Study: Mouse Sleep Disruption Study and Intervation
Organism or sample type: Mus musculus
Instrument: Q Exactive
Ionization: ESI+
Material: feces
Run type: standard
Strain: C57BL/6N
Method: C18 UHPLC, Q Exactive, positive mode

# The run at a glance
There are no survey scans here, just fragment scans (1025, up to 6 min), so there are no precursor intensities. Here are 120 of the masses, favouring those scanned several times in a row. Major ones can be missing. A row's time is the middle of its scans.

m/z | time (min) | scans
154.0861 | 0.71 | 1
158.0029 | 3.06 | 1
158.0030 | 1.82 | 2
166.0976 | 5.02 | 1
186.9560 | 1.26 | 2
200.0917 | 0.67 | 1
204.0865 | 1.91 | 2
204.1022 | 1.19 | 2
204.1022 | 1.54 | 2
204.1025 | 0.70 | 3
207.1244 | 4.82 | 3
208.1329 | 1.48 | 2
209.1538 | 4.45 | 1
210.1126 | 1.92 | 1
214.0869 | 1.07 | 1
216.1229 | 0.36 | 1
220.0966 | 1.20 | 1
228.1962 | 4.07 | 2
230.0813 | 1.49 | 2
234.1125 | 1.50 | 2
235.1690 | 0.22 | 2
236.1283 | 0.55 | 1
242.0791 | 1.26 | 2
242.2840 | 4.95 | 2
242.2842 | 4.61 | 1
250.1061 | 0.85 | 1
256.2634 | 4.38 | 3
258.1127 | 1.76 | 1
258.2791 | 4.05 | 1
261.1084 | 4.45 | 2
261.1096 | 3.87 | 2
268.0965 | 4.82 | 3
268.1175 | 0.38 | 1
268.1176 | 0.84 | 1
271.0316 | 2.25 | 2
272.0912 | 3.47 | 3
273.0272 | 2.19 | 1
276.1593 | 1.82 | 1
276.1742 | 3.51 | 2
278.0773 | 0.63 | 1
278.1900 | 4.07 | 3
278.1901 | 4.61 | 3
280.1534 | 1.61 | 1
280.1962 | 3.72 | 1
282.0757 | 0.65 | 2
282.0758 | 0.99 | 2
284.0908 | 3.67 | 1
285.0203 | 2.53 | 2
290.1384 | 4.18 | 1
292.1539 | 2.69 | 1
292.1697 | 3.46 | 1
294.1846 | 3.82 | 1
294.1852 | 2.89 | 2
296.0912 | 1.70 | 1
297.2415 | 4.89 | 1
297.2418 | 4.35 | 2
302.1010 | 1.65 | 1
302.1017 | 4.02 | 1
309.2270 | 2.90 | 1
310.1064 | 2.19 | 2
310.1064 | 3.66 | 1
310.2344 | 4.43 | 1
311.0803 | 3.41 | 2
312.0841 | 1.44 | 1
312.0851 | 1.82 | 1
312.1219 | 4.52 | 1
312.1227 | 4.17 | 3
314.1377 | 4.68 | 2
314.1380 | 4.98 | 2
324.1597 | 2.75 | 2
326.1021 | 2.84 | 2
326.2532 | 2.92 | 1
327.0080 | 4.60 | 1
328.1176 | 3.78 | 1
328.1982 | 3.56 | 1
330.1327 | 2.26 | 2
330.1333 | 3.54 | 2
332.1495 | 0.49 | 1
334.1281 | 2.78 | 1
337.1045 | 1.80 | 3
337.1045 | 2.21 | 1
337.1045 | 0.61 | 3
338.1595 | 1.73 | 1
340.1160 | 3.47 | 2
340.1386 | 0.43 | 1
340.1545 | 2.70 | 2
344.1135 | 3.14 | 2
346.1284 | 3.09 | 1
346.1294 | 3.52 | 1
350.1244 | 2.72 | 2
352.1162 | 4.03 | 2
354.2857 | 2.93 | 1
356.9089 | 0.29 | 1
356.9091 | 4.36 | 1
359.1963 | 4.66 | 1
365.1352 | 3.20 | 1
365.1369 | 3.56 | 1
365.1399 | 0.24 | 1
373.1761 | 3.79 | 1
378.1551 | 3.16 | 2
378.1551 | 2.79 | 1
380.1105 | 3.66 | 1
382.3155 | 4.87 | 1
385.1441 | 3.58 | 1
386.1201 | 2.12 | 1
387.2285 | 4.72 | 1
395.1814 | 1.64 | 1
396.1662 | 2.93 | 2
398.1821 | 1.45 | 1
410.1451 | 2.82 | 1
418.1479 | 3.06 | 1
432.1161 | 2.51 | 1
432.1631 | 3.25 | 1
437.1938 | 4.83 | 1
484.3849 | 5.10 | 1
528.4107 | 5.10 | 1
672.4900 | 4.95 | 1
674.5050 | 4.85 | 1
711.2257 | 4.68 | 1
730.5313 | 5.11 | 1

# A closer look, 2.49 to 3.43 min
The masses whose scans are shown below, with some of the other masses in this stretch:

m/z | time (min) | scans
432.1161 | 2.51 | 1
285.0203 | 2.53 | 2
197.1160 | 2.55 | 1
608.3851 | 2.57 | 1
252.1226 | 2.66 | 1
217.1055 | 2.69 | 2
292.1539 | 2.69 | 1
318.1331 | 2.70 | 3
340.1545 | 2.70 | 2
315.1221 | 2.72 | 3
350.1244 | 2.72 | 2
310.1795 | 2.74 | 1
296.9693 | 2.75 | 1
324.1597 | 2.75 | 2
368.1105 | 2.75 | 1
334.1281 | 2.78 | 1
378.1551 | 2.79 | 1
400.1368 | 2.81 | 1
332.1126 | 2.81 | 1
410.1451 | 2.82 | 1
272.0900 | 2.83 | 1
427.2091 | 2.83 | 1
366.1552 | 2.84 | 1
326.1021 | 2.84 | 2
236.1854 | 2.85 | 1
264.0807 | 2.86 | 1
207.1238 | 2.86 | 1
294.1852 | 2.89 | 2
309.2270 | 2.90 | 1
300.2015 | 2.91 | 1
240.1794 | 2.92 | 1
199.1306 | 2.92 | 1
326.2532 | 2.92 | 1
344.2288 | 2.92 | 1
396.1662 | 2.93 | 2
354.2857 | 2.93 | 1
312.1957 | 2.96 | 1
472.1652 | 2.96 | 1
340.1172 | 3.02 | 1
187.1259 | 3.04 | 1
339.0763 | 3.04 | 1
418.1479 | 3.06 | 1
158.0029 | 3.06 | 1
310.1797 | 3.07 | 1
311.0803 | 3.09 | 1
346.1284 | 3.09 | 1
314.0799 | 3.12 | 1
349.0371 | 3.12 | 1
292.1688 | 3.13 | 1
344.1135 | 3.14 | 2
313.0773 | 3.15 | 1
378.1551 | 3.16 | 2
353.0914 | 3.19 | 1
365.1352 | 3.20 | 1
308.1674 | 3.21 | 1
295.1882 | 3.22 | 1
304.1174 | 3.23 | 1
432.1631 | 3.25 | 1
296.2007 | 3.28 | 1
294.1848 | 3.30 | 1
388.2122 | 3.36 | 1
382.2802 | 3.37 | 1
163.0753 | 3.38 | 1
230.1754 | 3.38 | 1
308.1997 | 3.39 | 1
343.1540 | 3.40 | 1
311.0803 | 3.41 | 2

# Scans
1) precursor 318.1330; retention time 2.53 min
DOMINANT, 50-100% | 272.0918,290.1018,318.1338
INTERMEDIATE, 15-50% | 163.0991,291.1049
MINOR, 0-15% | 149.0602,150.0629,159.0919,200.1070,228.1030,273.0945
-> C17H20NO5+; most likely C17H19NO5 as [M+H]+. No structure assigned.
Assigned peaks: 149.0602 C9H9O2+; 163.0991 C10H13NO+•; 200.1070 C13H14NO+; 228.1030 C14H14NO2+ (loss of C3H6O3); 272.0918 C15H14NO4+ (loss of C2H6O); 290.1018 C15H16NO5+ (loss of C2H4); 318.1338 precursor

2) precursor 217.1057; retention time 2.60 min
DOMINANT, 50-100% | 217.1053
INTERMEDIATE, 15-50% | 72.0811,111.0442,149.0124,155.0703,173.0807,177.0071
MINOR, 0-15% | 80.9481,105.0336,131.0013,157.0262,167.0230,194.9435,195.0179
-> Small ions: 155.0703 C8H11O3+, 111.0442 C6H7O2+, 72.0811 C4H10N+.

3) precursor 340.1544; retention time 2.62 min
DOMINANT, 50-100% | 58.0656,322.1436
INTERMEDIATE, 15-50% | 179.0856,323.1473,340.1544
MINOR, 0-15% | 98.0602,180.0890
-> Ion formula C20H22NO4+; adduct and structure open.
Assigned peaks: 58.0656 C3H8N+; 98.0602 C5H8NO+; 179.0856 C14H11+; 322.1436 C20H20NO3+ (loss of H2O); 340.1544 precursor

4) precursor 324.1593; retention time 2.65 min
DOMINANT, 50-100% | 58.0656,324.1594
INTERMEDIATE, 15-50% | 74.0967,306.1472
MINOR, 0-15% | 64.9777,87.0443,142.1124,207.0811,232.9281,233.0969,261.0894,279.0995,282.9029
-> C20H22NO3+; most likely C20H21NO3 as [M+H]+. No structure assigned.
Assigned peaks: 58.0656 C3H8N+; 74.0967 C4H12N+; 87.0443 C4H7O2+; 207.0811 C15H11O+; 233.0969 C17H13O+ (loss of C3H9NO2); 324.1594 precursor

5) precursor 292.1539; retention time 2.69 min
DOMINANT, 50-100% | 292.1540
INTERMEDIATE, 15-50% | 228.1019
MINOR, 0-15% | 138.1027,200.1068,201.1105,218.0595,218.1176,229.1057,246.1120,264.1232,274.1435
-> C16H22NO4+; most likely C16H21NO4 as [M+H]+. No structure assigned.
Assigned peaks: 200.1068 C13H14NO+ (loss of C3H8O3); 218.1176 C13H16NO2+ (loss of C3H6O2); 228.1019 C14H14NO2+; 246.1120 C14H16NO3+ (loss of C2H6O); 264.1232 C14H18NO4+ (loss of C2H4); 274.1435 C16H20NO3+ (loss of H2O); 292.1540 precursor

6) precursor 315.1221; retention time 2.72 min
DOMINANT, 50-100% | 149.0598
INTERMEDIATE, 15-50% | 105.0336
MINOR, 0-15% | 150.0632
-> [M+H]+ of C18H18O5, probably Diethylene glycol dibenzoate, O=C(OCCOCCOC(=O)c1ccccc1)c1ccccc1.
Ranked candidates for C18H18O5 [M+H]+: Diethylene glycol dibenzoate, O=C(OCCOCCOC(=O)c1ccccc1)c1ccccc1 (0.84); none of these (0.16)
Assigned peaks: 105.0336 C7H5O+ benzoyl; 149.0598 C9H9O2+ (piece *CCOC(=O)c1ccccc1)

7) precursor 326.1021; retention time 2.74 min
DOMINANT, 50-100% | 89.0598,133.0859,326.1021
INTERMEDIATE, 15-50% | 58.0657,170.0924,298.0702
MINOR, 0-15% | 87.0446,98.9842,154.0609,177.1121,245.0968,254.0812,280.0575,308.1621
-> Ion formula probably C18H16NO5+.
Assigned peaks: 58.0657 C3H8N+; 87.0446 C4H7O2+; 254.0812 C15H12NO3+ (loss of C3H4O2); 298.0702 C16H12NO5+ (loss of C2H4); 326.1021 precursor

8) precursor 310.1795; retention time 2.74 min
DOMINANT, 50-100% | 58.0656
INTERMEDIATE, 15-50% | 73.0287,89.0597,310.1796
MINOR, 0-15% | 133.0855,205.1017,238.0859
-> Ion formula C20H24NO2+; adduct and structure open.
Assigned peaks: 58.0656 C3H8N+; 73.0287 C3H5O2+; 205.1017 C16H13+; 238.0859 C15H12NO2+ (loss of C5H12); 310.1796 precursor

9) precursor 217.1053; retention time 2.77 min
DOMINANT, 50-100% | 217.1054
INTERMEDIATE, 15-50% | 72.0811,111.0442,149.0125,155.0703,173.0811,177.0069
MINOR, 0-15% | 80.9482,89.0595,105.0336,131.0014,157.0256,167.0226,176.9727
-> Ion formula probably C9H14N4NaO+. The call may need more than this one scan.

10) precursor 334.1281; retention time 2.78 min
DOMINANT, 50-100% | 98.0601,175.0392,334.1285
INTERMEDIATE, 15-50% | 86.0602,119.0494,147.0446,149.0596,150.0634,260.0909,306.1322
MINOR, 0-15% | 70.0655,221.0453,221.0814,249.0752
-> C17H20NO6+; most likely C17H19NO6 as [M+H]+. No structure assigned.
Assigned peaks: 70.0655 C4H8N+; 86.0602 C4H8NO+; 98.0601 C5H8NO+; 119.0494 C8H7O+; 147.0446 C9H7O2+; 149.0596 C9H9O2+; 175.0392 C10H7O3+; 221.0453 C11H9O5+; 221.0814 C12H13O4+; 249.0752 C13H13O5+ (loss of C4H7NO); 260.0909 C14H14NO4+ (loss of C3H6O2); 334.1285 precursor

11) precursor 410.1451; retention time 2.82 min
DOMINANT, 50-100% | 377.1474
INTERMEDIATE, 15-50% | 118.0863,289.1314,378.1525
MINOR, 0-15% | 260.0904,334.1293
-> Small ions: 118.0863 C5H12NO2+. Formula candidates: C19H24NO9+, score 0.61.

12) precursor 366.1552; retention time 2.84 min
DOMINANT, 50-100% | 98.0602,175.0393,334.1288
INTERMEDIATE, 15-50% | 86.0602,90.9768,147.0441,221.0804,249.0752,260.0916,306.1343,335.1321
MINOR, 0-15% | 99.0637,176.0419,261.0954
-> C18H24NO7+; most likely C18H23NO7 as [M+H]+. No structure assigned.
Assigned peaks: 86.0602 C4H8NO+; 98.0602 C5H8NO+; 147.0441 C9H7O2+; 175.0393 C10H7O3+; 221.0804 C12H13O4+; 249.0752 C13H13O5+; 260.0916 C14H14NO4+; 306.1343 C16H20NO5+ (loss of C2H4O2); 334.1288 C17H20NO6+ (loss of CH4O)

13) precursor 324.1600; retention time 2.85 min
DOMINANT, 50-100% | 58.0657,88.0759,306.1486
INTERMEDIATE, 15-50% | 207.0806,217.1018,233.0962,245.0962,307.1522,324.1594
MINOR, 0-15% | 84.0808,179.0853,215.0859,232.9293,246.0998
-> C20H22NO3+; most likely C20H21NO3 as [M+H]+. No structure assigned.
Assigned peaks: 58.0657 C3H8N+; 84.0808 C5H10N+; 88.0759 C4H10NO+; 179.0853 C14H11+; 207.0806 C15H11O+; 215.0859 C17H11+; 217.1018 C17H13+; 233.0962 C17H13O+ (loss of C3H9NO2); 245.0962 C18H13O+; 306.1486 C20H20NO2+ (loss of H2O); 324.1594 precursor

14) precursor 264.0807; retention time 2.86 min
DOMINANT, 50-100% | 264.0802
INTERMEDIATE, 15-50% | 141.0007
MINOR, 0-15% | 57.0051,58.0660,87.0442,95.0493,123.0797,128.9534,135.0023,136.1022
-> [M+H]+ of C12H13N3O2S; best candidate, uncertain: N-(4,6-dimethylpyrimidin-2-yl)benzenesulfonamide, Cc1cc(C)nc(NS(=O)(=O)c2ccccc2)n1. Class: Benzene and substituted derivatives.
Ranked candidates for C12H13N3O2S [M+H]+: N-(4,6-dimethylpyrimidin-2-yl)benzenesulfonamide, Cc1cc(C)nc(NS(=O)(=O)c2ccccc2)n1 (0.69); none of these (0.31)
Assigned peaks: 58.0660 C3H8N+; 87.0442 C4H7O2+; 95.0493 C6H7O+; 123.0797 C8H11O+; 141.0007 C6H5O2S+; 264.0802 precursor

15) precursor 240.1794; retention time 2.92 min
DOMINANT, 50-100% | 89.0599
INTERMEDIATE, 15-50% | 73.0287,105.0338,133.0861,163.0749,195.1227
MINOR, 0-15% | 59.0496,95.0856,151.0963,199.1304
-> Tentatively 3,6,9,12-Tetraoxatetradecan-1-ol, CCOCCOCCOCCOCCO or a related isomer (C10H22O5, [M+NH4]+). Class: Organooxygen compounds.
Ranked candidates for C10H22O5 [M+NH4]+: 3,6,9,12-Tetraoxatetradecan-1-ol, CCOCCOCCOCCOCCO (0.43); none of these (0.57)
Assigned peaks: 59.0496 C3H7O+; 73.0287 C3H5O2+; 89.0599 C4H9O2+; 95.0856 C7H11+; 151.0963 C6H15O4+ (loss of C4H11NO); 195.1227 C8H19O5+ (loss of C2H7N)

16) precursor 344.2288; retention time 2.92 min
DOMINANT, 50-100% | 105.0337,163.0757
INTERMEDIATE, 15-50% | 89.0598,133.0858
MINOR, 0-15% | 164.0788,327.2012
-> [M+NH4]+ of C14H30O8, probably heptaethylene glycol, OCCOCCOCCOCCOCCOCCOCCO. Class: Organooxygen compounds.
Ranked candidates for C14H30O8 [M+NH4]+: heptaethylene glycol, OCCOCCOCCOCCOCCOCCOCCO (0.88); none of these (0.12)
Assigned peaks: 89.0598 C4H9O2+ (piece *CCOCCO); 105.0337 C7H5O+; 133.0858 C6H13O3+ (piece *CCOCCOCCO); 163.0757 C10H11O2+; 327.2012 C14H31O8+ (loss of NH3)

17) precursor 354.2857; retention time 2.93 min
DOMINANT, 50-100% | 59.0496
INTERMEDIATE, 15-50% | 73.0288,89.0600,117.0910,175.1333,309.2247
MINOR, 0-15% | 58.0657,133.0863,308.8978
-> C17H40NO6+; most likely C17H36O6 as [M+NH4]+. No structure assigned. Class: Organooxygen compounds.
Ranked candidates for C17H36O6 [M+NH4]+: CCOCC(C)OCC(C)OCC(C)OCC(C)OCC(C)O (0.46); CCOC(C)COC(C)COC(C)COC(C)COC(C)CO (0.29); none of these (0.25)
Assigned peaks: 59.0496 C3H7O+; 73.0288 C3H5O2+; 89.0600 C4H9O2+; 117.0910 C6H13O2+; 133.0863 C6H13O3+; 175.1333 C9H19O3+

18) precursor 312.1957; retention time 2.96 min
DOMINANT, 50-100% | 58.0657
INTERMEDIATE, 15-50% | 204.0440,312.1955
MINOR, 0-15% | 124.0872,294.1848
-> C20H26NO2+; most likely C20H25NO2 as [M+H]+. No structure assigned.
Assigned peaks: 58.0657 C3H8N+; 294.1848 C20H24NO+ (loss of H2O); 312.1955 precursor

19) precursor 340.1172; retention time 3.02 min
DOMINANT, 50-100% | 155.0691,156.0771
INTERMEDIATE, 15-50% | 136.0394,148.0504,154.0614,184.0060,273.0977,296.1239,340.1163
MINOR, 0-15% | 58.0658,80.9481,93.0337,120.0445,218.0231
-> Ion formula probably C17H19NNaO5+. Another ion of the same compound would help confirm this.

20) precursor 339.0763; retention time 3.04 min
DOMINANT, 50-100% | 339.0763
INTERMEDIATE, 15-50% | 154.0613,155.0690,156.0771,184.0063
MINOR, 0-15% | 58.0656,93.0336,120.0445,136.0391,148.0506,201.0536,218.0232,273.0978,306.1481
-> C13H15N4O5S+; most likely C13H14N4O5S as [M+H]+. No structure assigned. Class: Benzene and substituted derivatives.
Ranked candidates for C13H14N4O5S [M+H]+: COc1cc(NS(=O)(=O)c2ccc(NC=O)cc2)nc(OC)n1 (0.49); COc1cc(OC)nc(NS(=O)(=O)c2ccc(NC=O)cc2)n1 (in silico) (0.06); none of these (0.45)
Assigned peaks: 58.0656 C3H8N+; 93.0336 C6H5O+; 120.0445 C7H6NO+; 136.0391 C7H6NO2+; 148.0506 C7H6N3O+; 154.0613 C6H8N3O2+; 155.0690 C6H9N3O2+•; 156.0771 C6H10N3O2+; 184.0063 C7H6NO3S+; 218.0232 C6H8N3O4S+; 273.0978 C13H13N4O3+ (loss of H2O2S); 339.0763 precursor

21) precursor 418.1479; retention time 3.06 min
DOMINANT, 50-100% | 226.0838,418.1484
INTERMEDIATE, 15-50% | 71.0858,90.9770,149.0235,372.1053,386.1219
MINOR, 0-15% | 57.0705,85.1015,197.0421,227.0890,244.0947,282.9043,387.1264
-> Ion formula probably C19H25NNaO8+. Another ion of the same compound would help confirm this.
Assigned peaks: 57.0705 C4H9+; 71.0858 C5H11+; 85.1015 C6H13+; 149.0235 C8H5O3+; 197.0421 C7H10NaO5+; 226.0838 C12H13NNaO2+; 244.0947 C12H15NNaO3+; 372.1053 C17H19NNaO7+ (loss of C2H6O); 386.1219 C18H21NNaO7+ (loss of CH4O); 418.1484 precursor

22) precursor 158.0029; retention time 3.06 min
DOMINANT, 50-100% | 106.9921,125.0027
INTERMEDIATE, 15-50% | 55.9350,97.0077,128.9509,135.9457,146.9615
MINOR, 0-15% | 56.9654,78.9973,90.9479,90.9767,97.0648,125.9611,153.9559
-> Not annotated.

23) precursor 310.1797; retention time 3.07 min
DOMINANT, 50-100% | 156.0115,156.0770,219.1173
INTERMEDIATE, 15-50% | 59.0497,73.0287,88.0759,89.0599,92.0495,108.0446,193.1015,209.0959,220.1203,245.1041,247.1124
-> Ion formula probably C20H24NO2+.
Assigned peaks: 59.0497 C3H7O+; 73.0287 C3H5O2+; 88.0759 C4H10NO+; 92.0495 C6H6N+; 108.0446 C6H6NO+; 193.1015 C15H13+; 209.0959 C15H13O+; 219.1173 C17H15+ (loss of C3H9NO2); 247.1124 C18H15O+

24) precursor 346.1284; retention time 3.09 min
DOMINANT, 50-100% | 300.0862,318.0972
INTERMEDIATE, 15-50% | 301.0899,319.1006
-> C18H20NO6+; most likely C18H19NO6 as [M+H]+. No structure assigned.
Assigned peaks: 300.0862 C16H14NO5+ (loss of C2H6O); 318.0972 C16H16NO6+ (loss of C2H4)

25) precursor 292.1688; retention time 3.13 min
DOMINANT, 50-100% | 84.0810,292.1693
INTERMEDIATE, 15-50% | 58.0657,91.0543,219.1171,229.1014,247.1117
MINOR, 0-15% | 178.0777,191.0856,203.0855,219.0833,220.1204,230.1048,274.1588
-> C20H22NO+; most likely C20H21NO as [M+H]+. No structure assigned. Class: Dibenzocycloheptenes.
Ranked candidates for C20H21NO [M+H]+: CN(C)CCC=C1c2ccccc2C2OC2c2ccccc21 (0.24); CN(C)CCC=C1c2ccccc2CC(=O)c2ccccc21 (in silico) (0.14); none of these (0.62)
Assigned peaks: 58.0657 C3H8N+; 84.0810 C5H10N+; 91.0543 C7H7+; 178.0777 C14H10+•; 191.0856 C15H11+; 203.0855 C16H11+ (loss of C4H11NO); 219.1171 C17H15+ (loss of C3H7NO); 229.1014 C18H13+; 247.1117 C18H15O+ (loss of C2H7N); 274.1588 C20H20N+ (loss of H2O); 292.1693 precursor

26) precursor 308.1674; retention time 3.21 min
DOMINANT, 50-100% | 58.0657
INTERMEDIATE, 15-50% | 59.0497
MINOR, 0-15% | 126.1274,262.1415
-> Formula candidates: C17H26NO2S+, score 0.79. If right, neutral C17H25NO2S, [M+H]+. If C17H26NO2S+: assigned ions: 126.1274 C8H16N+, 59.0497 C3H7O+, 58.0657 C3H8N+.

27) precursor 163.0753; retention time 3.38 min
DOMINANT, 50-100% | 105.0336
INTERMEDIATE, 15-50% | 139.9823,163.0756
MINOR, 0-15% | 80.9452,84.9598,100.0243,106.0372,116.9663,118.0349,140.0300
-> Ion formula C10H11O2+; adduct and structure open. A better scan would help confirm this.
Assigned peaks: 105.0336 C7H5O+ (loss of C3H6O); 163.0756 precursor

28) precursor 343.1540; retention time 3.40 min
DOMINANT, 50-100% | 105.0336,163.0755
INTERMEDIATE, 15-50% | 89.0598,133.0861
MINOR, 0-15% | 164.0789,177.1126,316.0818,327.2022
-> [M+H]+ of C20H22O5; best candidate, uncertain: Di(propylene glycol) dibenzoate, CC(COCC(C)OC(=O)c1ccccc1)OC(=O)c1ccccc1. Class: Benzene and substituted derivatives.
Ranked candidates for C20H22O5 [M+H]+: Di(propylene glycol) dibenzoate, CC(COCC(C)OC(=O)c1ccccc1)OC(=O)c1ccccc1 (0.58); 2-(2-benzoyloxypropoxy)propyl benzoate, CC(COC(=O)c1ccccc1)OCC(C)OC(=O)c1ccccc1 (0.11); 3-(3-benzoyloxypropoxy)propyl benzoate, O=C(OCCCOCCCOC(=O)c1ccccc1)c1ccccc1 (0.10); 2-(1-benzoyloxypropan-2-yloxy)propyl benzoate, CC(COC(=O)c1ccccc1)OC(C)COC(=O)c1ccccc1 (0.09); none of these (0.12)
Assigned peaks: 105.0336 C7H5O+; 163.0755 C10H11O2+

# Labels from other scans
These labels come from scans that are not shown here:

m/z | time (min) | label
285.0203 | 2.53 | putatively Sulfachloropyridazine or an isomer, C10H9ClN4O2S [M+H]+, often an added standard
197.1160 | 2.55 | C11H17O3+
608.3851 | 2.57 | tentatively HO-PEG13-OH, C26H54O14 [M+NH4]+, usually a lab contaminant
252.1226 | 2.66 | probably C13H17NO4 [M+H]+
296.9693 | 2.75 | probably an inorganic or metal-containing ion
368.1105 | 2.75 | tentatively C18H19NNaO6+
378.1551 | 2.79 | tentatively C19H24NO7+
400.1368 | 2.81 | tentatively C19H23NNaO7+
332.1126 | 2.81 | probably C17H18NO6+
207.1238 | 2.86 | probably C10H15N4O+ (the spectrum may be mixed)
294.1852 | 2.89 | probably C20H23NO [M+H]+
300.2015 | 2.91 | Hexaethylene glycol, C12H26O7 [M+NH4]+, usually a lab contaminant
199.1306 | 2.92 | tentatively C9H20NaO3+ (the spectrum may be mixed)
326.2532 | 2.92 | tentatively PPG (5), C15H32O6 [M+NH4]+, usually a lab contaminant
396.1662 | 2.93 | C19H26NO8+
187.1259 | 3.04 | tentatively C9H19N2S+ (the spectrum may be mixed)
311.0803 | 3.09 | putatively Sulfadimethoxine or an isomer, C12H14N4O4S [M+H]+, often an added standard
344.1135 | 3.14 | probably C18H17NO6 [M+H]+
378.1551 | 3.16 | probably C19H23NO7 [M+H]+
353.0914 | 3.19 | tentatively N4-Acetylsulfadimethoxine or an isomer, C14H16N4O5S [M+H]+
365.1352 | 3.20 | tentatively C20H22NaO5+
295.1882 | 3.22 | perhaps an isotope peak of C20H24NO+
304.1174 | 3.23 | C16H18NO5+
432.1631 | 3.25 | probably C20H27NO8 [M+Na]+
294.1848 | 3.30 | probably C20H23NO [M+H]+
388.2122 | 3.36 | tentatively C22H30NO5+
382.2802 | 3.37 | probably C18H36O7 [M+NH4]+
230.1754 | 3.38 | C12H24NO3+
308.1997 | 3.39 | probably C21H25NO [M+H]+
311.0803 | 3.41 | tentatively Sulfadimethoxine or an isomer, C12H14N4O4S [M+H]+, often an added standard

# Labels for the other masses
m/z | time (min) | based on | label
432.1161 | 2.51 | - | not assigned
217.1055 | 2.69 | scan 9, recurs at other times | tentatively C9H14N4NaO+ (perhaps background, or a peak's tail)
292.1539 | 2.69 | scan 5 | probably C16H21NO4 [M+H]+
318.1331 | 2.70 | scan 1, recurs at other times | probably C17H19NO5 [M+H]+ (perhaps background, or a peak's tail)
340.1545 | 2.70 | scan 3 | C20H22NO4+
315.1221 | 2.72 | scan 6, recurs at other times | likely Diethylene glycol dibenzoate, C18H18O5 [M+H]+, usually a lab contaminant (perhaps background, or a peak's tail)
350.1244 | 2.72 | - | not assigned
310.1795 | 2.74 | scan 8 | C20H24NO2+
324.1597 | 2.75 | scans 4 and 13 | probably C20H21NO3 [M+H]+
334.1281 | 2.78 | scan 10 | probably C17H19NO6 [M+H]+
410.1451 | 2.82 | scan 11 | not assigned
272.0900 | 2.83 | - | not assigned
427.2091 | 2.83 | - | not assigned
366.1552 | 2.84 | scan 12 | probably C18H23NO7 [M+H]+
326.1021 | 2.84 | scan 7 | tentatively C18H16NO5+
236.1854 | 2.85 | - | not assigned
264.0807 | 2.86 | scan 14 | tentatively N-(4,6-dimethylpyrimidin-2-yl)benzenesulfonamide, C12H13N3O2S [M+H]+, often an added standard
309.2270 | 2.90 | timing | probably [M+H]+ of the molecule that gives 326.2532 (tentatively PPG (5)), usually a lab contaminant
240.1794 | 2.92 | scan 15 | tentatively 3,6,9,12-Tetraoxatetradecan-1-ol or an isomer, C10H22O5 [M+NH4]+, usually a lab contaminant
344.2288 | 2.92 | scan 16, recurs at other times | likely heptaethylene glycol, C14H30O8 [M+NH4]+, usually a lab contaminant (perhaps background, or a peak's tail)
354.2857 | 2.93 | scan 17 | probably C17H36O6 [M+NH4]+
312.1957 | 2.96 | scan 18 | probably C20H25NO2 [M+H]+
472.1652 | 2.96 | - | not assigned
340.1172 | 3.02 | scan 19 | tentatively C17H19NNaO5+
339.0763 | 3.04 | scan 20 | probably C13H14N4O5S [M+H]+
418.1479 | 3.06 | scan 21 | tentatively C19H25NNaO8+
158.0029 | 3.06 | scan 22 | not assigned
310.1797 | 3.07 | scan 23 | tentatively C20H24NO2+
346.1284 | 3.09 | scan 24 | probably C18H19NO6 [M+H]+
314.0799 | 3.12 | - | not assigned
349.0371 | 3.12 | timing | probably [M+K]+ of the molecule that gives 311.0803 (putatively Sulfadimethoxine or an isomer), often an added standard
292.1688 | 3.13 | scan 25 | probably C20H21NO [M+H]+
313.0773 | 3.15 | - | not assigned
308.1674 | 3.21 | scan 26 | not assigned
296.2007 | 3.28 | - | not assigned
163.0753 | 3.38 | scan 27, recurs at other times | probably C10H11O2+ (perhaps background, or a peak's tail)
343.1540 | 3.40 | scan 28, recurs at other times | tentatively Di(propylene glycol) dibenzoate, C20H22O5 [M+H]+, usually a lab contaminant (perhaps background, or a peak's tail)

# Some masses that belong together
- At 2.92 min, 2 masses probably come from one molecule, tentatively PPG (5) (C15H32O6), usually a lab contaminant: 326.2532 [M+NH4]+ and 309.2270 [M+H]+.
- At 3.09 min, 2 masses probably come from one molecule, putatively Sulfadimethoxine or an isomer (C12H14N4O4S), often an added standard: 311.0803 [M+H]+ and 349.0371 [M+K]+.